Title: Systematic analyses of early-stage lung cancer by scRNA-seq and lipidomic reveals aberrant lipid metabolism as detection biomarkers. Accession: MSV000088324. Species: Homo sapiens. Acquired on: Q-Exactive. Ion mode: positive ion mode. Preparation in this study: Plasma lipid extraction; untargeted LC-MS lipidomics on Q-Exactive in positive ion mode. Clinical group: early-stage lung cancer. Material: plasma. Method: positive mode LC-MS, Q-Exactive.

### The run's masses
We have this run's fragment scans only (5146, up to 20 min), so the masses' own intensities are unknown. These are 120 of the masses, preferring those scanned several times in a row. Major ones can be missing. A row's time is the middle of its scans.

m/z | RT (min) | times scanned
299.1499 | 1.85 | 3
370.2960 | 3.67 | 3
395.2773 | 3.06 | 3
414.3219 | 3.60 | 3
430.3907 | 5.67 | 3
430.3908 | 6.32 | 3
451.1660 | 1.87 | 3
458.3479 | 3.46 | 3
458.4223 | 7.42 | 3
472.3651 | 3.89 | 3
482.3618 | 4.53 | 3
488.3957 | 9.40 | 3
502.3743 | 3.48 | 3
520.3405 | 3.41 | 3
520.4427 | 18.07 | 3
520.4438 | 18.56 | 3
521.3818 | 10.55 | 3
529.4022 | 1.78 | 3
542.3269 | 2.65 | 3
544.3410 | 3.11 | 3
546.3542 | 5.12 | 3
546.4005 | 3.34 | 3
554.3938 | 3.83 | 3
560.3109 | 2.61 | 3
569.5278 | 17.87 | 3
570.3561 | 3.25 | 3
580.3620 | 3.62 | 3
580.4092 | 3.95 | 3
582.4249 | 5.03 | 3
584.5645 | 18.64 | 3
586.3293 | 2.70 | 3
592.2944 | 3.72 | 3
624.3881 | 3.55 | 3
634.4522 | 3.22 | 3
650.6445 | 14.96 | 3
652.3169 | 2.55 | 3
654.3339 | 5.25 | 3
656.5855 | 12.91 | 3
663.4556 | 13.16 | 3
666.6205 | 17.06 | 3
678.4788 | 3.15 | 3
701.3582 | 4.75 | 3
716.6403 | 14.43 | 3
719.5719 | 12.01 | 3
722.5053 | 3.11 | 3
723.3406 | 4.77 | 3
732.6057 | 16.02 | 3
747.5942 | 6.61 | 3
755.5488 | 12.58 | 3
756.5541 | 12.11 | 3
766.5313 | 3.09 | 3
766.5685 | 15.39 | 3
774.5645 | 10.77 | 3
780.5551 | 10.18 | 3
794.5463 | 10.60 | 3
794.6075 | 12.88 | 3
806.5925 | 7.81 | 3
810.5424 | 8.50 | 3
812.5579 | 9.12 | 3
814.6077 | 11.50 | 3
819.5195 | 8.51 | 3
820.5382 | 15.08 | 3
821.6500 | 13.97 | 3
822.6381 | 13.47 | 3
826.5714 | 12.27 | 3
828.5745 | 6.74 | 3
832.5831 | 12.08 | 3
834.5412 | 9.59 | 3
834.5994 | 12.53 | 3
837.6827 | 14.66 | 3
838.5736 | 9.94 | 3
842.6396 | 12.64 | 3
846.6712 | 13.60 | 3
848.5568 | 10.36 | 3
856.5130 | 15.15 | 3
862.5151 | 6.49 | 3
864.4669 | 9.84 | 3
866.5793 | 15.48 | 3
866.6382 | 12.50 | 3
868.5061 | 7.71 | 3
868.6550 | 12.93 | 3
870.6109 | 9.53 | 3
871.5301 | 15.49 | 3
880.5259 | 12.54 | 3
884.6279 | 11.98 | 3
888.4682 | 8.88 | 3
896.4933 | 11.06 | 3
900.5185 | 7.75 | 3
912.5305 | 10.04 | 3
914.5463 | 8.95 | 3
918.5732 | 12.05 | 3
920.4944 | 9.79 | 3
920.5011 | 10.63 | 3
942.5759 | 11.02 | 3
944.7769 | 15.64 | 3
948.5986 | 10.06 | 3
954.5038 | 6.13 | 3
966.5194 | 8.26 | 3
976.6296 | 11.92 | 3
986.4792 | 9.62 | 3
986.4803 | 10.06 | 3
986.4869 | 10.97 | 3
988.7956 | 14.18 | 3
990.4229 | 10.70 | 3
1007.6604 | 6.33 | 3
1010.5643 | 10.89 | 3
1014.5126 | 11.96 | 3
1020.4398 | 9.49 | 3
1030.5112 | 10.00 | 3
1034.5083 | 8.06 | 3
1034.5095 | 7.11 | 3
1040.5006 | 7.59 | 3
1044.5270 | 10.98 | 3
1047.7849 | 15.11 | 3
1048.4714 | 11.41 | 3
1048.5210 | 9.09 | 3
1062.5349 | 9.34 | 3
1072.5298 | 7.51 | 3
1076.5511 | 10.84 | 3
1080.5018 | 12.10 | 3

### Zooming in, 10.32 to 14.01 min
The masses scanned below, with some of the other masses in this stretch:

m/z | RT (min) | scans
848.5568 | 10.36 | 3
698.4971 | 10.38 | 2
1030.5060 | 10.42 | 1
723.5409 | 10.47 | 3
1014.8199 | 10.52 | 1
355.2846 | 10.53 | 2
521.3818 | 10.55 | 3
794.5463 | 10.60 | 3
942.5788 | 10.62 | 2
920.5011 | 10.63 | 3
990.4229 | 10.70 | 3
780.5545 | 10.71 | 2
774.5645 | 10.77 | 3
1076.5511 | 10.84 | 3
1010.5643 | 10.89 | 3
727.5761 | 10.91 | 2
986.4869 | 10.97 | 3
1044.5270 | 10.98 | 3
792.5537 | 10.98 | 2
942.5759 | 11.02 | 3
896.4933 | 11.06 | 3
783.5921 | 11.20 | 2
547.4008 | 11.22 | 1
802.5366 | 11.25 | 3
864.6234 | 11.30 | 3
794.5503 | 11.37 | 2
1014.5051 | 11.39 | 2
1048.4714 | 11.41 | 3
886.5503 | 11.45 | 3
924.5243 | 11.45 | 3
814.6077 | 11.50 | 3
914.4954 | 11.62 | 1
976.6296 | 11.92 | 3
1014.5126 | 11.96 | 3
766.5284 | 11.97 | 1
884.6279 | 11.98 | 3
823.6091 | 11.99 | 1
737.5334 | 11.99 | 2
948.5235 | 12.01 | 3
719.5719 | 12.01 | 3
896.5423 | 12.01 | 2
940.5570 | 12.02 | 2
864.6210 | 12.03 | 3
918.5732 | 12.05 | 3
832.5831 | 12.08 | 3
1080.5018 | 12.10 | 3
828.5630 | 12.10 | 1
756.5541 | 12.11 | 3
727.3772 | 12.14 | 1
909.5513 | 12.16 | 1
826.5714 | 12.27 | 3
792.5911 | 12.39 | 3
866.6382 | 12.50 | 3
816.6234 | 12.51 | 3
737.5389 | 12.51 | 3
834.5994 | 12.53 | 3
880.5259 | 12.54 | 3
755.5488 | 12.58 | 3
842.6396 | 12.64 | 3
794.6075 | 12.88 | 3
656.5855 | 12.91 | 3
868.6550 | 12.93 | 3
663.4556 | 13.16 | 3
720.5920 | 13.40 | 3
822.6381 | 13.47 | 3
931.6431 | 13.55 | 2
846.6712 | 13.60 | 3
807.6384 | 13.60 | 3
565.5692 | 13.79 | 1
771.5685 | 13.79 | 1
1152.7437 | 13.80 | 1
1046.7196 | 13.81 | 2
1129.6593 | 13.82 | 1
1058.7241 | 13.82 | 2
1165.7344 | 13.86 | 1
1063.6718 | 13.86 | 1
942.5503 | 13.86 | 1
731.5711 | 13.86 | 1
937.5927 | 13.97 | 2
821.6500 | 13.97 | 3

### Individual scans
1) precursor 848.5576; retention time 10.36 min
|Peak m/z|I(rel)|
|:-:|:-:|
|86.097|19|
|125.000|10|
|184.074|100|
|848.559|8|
A weak lead: PC 38:4, C46H84NO8P, [M+K]+. This ion alone may not settle the call.

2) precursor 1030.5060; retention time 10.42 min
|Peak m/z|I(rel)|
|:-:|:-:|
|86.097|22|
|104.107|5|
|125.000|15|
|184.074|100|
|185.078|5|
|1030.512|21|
Low-mass fragments fit 104.107 C5H14NO+, 86.097 C5H12N+. Formula: undetermined. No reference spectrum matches.

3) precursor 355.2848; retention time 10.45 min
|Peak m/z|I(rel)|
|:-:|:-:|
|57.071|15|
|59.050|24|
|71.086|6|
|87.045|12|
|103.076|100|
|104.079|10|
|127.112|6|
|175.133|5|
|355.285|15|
Ion formula C21H39O4+; adduct and structure open. A better scan would help confirm this.

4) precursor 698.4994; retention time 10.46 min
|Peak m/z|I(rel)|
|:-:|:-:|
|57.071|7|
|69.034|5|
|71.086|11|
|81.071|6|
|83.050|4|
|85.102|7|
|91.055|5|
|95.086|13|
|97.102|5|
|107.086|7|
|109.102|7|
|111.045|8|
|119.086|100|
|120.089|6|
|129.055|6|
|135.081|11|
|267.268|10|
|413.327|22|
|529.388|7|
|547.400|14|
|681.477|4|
Tentatively CCCCCCCCCCCCCCCCCC(=O)OCC(O)C1OC(c2ccc(C)c(C)c2)OC2COC(c3ccc(C)c(C)c3)OC21 or a related isomer (C42H64O7, [M+NH4]+).

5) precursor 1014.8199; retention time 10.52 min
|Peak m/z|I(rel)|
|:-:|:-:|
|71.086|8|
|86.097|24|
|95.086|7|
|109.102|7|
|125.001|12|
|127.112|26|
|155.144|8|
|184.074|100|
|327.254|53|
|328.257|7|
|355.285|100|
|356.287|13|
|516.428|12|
Low-mass fragments fit 109.102 C8H13+, 95.086 C7H11+, 86.097 C5H12N+, 71.086 C5H11+. Formula: undetermined. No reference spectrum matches.

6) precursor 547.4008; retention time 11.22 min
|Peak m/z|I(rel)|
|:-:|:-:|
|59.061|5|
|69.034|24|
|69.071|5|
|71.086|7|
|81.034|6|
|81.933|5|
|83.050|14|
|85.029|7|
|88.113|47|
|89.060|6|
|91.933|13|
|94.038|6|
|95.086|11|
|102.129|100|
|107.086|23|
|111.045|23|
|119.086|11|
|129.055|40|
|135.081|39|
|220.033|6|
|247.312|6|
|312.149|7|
Low-mass fragments fit 119.086 C9H11+, 107.086 C8H11+, 102.129 C6H16N+, 95.086 C7H11+, 88.113 C5H14N+. Formula: undetermined. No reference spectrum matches.

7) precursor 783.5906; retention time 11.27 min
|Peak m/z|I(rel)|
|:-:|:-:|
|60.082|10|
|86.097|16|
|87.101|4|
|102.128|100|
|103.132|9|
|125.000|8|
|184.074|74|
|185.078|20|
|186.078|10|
Low-mass fragments fit 102.128 C6H16N+, 86.097 C5H12N+, 60.082 C3H10N+. Formula: undetermined. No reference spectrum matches.

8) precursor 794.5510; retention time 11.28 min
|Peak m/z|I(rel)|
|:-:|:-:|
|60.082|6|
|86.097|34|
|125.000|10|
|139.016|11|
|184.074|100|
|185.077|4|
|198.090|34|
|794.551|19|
Low-mass fragments fit 86.097 C5H12N+, 60.082 C3H10N+. Formula: undetermined. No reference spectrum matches.

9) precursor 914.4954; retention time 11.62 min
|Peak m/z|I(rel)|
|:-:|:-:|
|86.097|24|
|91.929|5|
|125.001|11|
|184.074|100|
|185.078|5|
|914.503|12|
Likely formula C48H78NO11P ([M+K]+, ion C48H78KNO11P+).

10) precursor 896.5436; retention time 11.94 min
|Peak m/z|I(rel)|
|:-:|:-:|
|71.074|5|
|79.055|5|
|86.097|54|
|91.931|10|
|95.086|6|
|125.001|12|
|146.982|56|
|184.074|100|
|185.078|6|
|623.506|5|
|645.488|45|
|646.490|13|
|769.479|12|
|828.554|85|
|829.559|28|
Low-mass fragments fit 95.086 C7H11+, 86.097 C5H12N+. Formula: undetermined. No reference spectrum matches.

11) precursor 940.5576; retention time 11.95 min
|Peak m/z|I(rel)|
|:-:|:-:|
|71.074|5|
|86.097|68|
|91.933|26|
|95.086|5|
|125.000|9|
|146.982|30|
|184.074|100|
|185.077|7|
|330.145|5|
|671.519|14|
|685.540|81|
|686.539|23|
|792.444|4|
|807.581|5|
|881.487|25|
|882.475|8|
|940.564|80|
Neutral losses: C3H9N to 881.487. Low-mass fragments fit 86.097 C5H12N+. Formula: undetermined. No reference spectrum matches.

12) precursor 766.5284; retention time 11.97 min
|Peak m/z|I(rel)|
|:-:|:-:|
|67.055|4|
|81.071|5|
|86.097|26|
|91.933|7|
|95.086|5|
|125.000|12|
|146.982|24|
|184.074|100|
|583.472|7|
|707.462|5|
A weak lead: PE 38:6, C43H74NO8P, [M+H]+. What was isolated is the M+2 isotope of that ion.

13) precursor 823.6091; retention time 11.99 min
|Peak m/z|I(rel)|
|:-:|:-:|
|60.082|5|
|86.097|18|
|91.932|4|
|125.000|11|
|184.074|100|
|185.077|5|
Ion formula probably C47H85NO8P+.

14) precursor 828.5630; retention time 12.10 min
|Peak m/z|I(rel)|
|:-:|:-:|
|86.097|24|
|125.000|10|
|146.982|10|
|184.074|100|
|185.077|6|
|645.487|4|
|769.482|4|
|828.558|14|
Likely the lipid PC 40:9 (C48H78NO8P, [M+H]+).

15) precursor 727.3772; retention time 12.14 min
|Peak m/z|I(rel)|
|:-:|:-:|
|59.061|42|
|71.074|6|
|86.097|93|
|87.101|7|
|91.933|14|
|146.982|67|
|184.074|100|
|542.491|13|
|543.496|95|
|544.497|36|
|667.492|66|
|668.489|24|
Low-mass fragments fit 86.097 C5H12N+, 59.061 C2H7N2+. Formula: undetermined. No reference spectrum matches.

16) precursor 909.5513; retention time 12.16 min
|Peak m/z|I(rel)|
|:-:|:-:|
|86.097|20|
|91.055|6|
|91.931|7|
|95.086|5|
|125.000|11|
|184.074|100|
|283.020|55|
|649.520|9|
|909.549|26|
Low-mass fragments fit 95.086 C7H11+, 91.055 C7H7+, 86.097 C5H12N+. Formula: undetermined. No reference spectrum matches.

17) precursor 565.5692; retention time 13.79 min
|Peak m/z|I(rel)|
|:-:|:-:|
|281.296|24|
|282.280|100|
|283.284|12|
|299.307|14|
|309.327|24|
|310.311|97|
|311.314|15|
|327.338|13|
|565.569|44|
[M+H]+ of C36H72N2O2; probably N-[2-(hexadecanoylamino)ethyl]octadecanamide, CCCCCCCCCCCCCCCCCC(=O)NCCNC(=O)CCCCCCCCCCCCCCC or a near isomer. Likely class: Fatty Acyls.

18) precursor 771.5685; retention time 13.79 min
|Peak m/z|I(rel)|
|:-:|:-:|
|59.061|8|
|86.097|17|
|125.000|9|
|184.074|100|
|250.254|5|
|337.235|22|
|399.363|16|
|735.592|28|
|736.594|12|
Neutral losses: HCl to 735.592. Low-mass fragments fit 86.097 C5H12N+, 59.061 C2H7N2+. Formula: undetermined. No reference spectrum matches.

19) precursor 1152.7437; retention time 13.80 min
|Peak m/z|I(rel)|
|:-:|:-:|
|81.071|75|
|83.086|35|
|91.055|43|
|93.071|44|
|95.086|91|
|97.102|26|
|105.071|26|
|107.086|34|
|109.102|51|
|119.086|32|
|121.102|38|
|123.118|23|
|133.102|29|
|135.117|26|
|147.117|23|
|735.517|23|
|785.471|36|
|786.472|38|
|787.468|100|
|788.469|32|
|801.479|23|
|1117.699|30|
Low-mass fragments fit 109.102 C8H13+, 95.086 C7H11+, 93.071 C7H9+, 91.055 C7H7+, 81.071 C6H9+. Often a marker: 91.055 (benzyl or tropylium); isomers are possible. Formula: undetermined. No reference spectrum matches.

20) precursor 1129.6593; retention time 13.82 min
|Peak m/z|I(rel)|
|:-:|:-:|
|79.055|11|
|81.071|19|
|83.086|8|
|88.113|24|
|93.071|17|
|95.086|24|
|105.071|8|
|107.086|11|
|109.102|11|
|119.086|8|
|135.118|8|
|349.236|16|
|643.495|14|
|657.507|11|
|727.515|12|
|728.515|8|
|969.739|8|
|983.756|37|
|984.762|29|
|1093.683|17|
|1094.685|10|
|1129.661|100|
Neutral losses: HCl to 1093.683. Low-mass fragments fit 95.086 C7H11+, 93.071 C7H9+, 88.113 C5H14N+, 81.071 C6H9+, 79.055 C6H7+. Formula: undetermined. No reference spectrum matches.

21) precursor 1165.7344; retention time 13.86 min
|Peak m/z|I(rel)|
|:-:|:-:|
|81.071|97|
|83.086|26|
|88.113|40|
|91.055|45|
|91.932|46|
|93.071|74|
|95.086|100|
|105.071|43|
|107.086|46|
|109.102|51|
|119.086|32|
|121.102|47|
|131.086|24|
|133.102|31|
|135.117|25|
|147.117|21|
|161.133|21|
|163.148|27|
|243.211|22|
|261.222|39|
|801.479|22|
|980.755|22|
Low-mass fragments fit 121.102 C9H13+, 109.102 C8H13+, 95.086 C7H11+, 93.071 C7H9+, 81.071 C6H9+. Formula: undetermined. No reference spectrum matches.

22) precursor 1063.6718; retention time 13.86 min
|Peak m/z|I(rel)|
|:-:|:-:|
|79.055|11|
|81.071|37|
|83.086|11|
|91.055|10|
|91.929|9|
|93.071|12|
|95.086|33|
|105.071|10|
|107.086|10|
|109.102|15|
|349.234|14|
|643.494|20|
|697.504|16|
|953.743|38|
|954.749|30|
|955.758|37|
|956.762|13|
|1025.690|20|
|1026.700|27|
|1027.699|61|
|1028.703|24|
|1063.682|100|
Neutral losses: HCl to 1027.699. Low-mass fragments fit 109.102 C8H13+, 95.086 C7H11+, 93.071 C7H9+, 81.071 C6H9+, 79.055 C6H7+. Formula: undetermined. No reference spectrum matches.

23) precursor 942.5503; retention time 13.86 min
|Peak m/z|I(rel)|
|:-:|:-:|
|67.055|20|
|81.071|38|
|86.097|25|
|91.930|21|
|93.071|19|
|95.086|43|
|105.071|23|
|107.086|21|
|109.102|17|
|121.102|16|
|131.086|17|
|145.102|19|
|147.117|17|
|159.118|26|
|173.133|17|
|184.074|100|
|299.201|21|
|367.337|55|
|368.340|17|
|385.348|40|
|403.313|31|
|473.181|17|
Low-mass fragments fit 159.118 C12H15+, 105.071 C8H9+, 95.086 C7H11+, 86.097 C5H12N+, 81.071 C6H9+. Formula: undetermined. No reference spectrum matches.

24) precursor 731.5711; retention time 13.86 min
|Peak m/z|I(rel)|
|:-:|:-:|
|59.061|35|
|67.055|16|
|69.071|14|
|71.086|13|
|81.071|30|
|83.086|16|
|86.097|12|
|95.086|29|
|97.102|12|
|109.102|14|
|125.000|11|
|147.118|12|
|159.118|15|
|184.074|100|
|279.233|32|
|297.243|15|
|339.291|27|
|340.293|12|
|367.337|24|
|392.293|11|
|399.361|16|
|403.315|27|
Likely the lipid SM 35:2;O3 (C40H79N2O7P, [M+H]+).

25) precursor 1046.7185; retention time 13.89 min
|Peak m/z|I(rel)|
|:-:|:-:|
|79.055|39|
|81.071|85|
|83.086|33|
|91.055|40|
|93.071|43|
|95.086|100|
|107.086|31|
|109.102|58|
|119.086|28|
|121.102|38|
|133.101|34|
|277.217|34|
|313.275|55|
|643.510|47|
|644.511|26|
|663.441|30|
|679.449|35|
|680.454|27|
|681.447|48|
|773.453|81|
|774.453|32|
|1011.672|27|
Low-mass fragments fit 109.102 C8H13+, 95.086 C7H11+, 93.071 C7H9+, 91.055 C7H7+, 81.071 C6H9+. Often a marker: 91.055 (benzyl or tropylium); isomers are possible. Formula: undetermined. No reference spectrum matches.

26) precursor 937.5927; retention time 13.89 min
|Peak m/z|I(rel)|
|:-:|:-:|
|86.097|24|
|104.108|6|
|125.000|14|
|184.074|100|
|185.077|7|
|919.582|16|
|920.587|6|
Neutral losses: H2O to 919.582. Ion formula probably C50H86N2O12P+. Likely class: Glycerophospholipids.

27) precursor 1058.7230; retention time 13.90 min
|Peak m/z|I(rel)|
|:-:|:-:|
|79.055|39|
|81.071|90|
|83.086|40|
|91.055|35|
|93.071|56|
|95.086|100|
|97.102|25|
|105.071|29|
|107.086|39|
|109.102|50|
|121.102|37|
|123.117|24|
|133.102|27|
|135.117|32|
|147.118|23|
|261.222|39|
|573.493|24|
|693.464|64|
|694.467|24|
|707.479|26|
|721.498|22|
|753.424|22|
Low-mass fragments fit 109.102 C8H13+, 95.086 C7H11+, 93.071 C7H9+, 83.086 C6H11+, 81.071 C6H9+. Formula: undetermined. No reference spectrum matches.

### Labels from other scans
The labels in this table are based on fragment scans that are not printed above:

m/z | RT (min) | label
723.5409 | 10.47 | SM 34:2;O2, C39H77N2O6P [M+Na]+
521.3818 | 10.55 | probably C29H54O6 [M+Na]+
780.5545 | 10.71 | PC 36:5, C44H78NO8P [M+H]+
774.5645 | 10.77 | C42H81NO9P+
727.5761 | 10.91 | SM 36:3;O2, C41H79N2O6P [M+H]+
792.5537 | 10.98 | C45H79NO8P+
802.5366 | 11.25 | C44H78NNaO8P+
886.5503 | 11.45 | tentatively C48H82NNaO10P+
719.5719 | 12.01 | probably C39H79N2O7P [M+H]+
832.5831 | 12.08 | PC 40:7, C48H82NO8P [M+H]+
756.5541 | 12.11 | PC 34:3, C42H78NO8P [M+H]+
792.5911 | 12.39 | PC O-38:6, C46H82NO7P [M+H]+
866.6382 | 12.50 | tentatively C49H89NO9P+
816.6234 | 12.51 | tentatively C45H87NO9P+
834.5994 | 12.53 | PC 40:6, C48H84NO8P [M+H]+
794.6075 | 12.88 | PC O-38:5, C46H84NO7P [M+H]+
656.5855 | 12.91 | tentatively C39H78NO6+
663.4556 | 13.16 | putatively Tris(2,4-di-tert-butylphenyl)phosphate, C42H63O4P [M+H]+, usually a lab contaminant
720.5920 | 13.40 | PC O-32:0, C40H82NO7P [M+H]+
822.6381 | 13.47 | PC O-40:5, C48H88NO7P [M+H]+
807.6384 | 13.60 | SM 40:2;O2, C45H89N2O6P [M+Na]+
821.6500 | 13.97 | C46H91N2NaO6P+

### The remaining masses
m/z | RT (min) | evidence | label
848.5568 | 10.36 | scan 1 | tentatively PC 38:4, C46H84NO8P [M+K]+
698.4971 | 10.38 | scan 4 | tentatively CCCCCCCCCCCCCCCCCC(=O)OCC(O)C1OC(c2ccc(C)c(C)c2)OC2COC(c3ccc(C)c(C)c3)OC21 or an isomer, C42H64O7 [M+NH4]+
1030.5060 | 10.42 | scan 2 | unlabelled
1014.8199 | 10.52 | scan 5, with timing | probably [2M+NH4]+ of the molecule that gives 521.3818 (C29H54O6)
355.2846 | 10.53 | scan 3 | probably C21H39O4+
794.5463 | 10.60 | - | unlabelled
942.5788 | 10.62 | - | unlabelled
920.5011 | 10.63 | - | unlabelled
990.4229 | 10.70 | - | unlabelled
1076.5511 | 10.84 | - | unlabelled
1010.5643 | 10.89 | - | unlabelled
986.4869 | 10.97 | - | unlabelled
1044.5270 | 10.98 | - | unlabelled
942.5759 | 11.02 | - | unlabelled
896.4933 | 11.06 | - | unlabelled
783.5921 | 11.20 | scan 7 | unlabelled
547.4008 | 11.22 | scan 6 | unlabelled
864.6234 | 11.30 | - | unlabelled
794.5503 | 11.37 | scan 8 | unlabelled
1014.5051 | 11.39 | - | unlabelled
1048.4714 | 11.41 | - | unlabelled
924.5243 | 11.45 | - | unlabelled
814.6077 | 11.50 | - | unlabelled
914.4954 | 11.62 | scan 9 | probably C48H78NO11P [M+K]+
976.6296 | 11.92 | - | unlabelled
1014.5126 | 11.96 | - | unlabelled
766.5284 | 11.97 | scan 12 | perhaps an isotope peak of C43H75NO8P+
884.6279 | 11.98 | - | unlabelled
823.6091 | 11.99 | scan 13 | perhaps an isotope peak of C47H85NO8P+
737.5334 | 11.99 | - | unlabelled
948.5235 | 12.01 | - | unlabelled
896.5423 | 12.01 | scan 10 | unlabelled
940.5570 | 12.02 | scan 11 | unlabelled
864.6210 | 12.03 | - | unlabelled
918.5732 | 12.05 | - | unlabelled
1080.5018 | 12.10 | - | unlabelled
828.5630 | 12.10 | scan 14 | likely PC 40:9, C48H78NO8P [M+H]+
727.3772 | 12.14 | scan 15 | unlabelled
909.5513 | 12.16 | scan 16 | unlabelled
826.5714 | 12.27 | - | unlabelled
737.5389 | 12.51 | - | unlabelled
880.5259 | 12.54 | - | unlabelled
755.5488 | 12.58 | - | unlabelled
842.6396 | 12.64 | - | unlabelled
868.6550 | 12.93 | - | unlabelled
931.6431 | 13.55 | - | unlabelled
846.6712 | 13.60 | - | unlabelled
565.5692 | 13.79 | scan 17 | likely N-[2-(hexadecanoylamino)ethyl]octadecanamide or an isomer, C36H72N2O2 [M+H]+, usually a lab contaminant
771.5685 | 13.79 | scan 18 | unlabelled
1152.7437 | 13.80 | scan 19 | unlabelled
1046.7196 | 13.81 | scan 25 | unlabelled
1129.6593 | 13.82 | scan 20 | unlabelled
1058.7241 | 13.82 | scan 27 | unlabelled
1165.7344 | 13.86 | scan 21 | unlabelled
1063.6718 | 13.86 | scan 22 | unlabelled
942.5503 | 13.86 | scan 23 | unlabelled
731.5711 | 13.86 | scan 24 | likely SM 35:2;O3, C40H79N2O7P [M+H]+
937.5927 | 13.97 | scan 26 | tentatively C50H86N2O12P+

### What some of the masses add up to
- At 10.55 min, 2 masses probably come from one molecule, C29H54O6: 521.3818 [M+Na]+ and 1014.8199 [2M+NH4]+.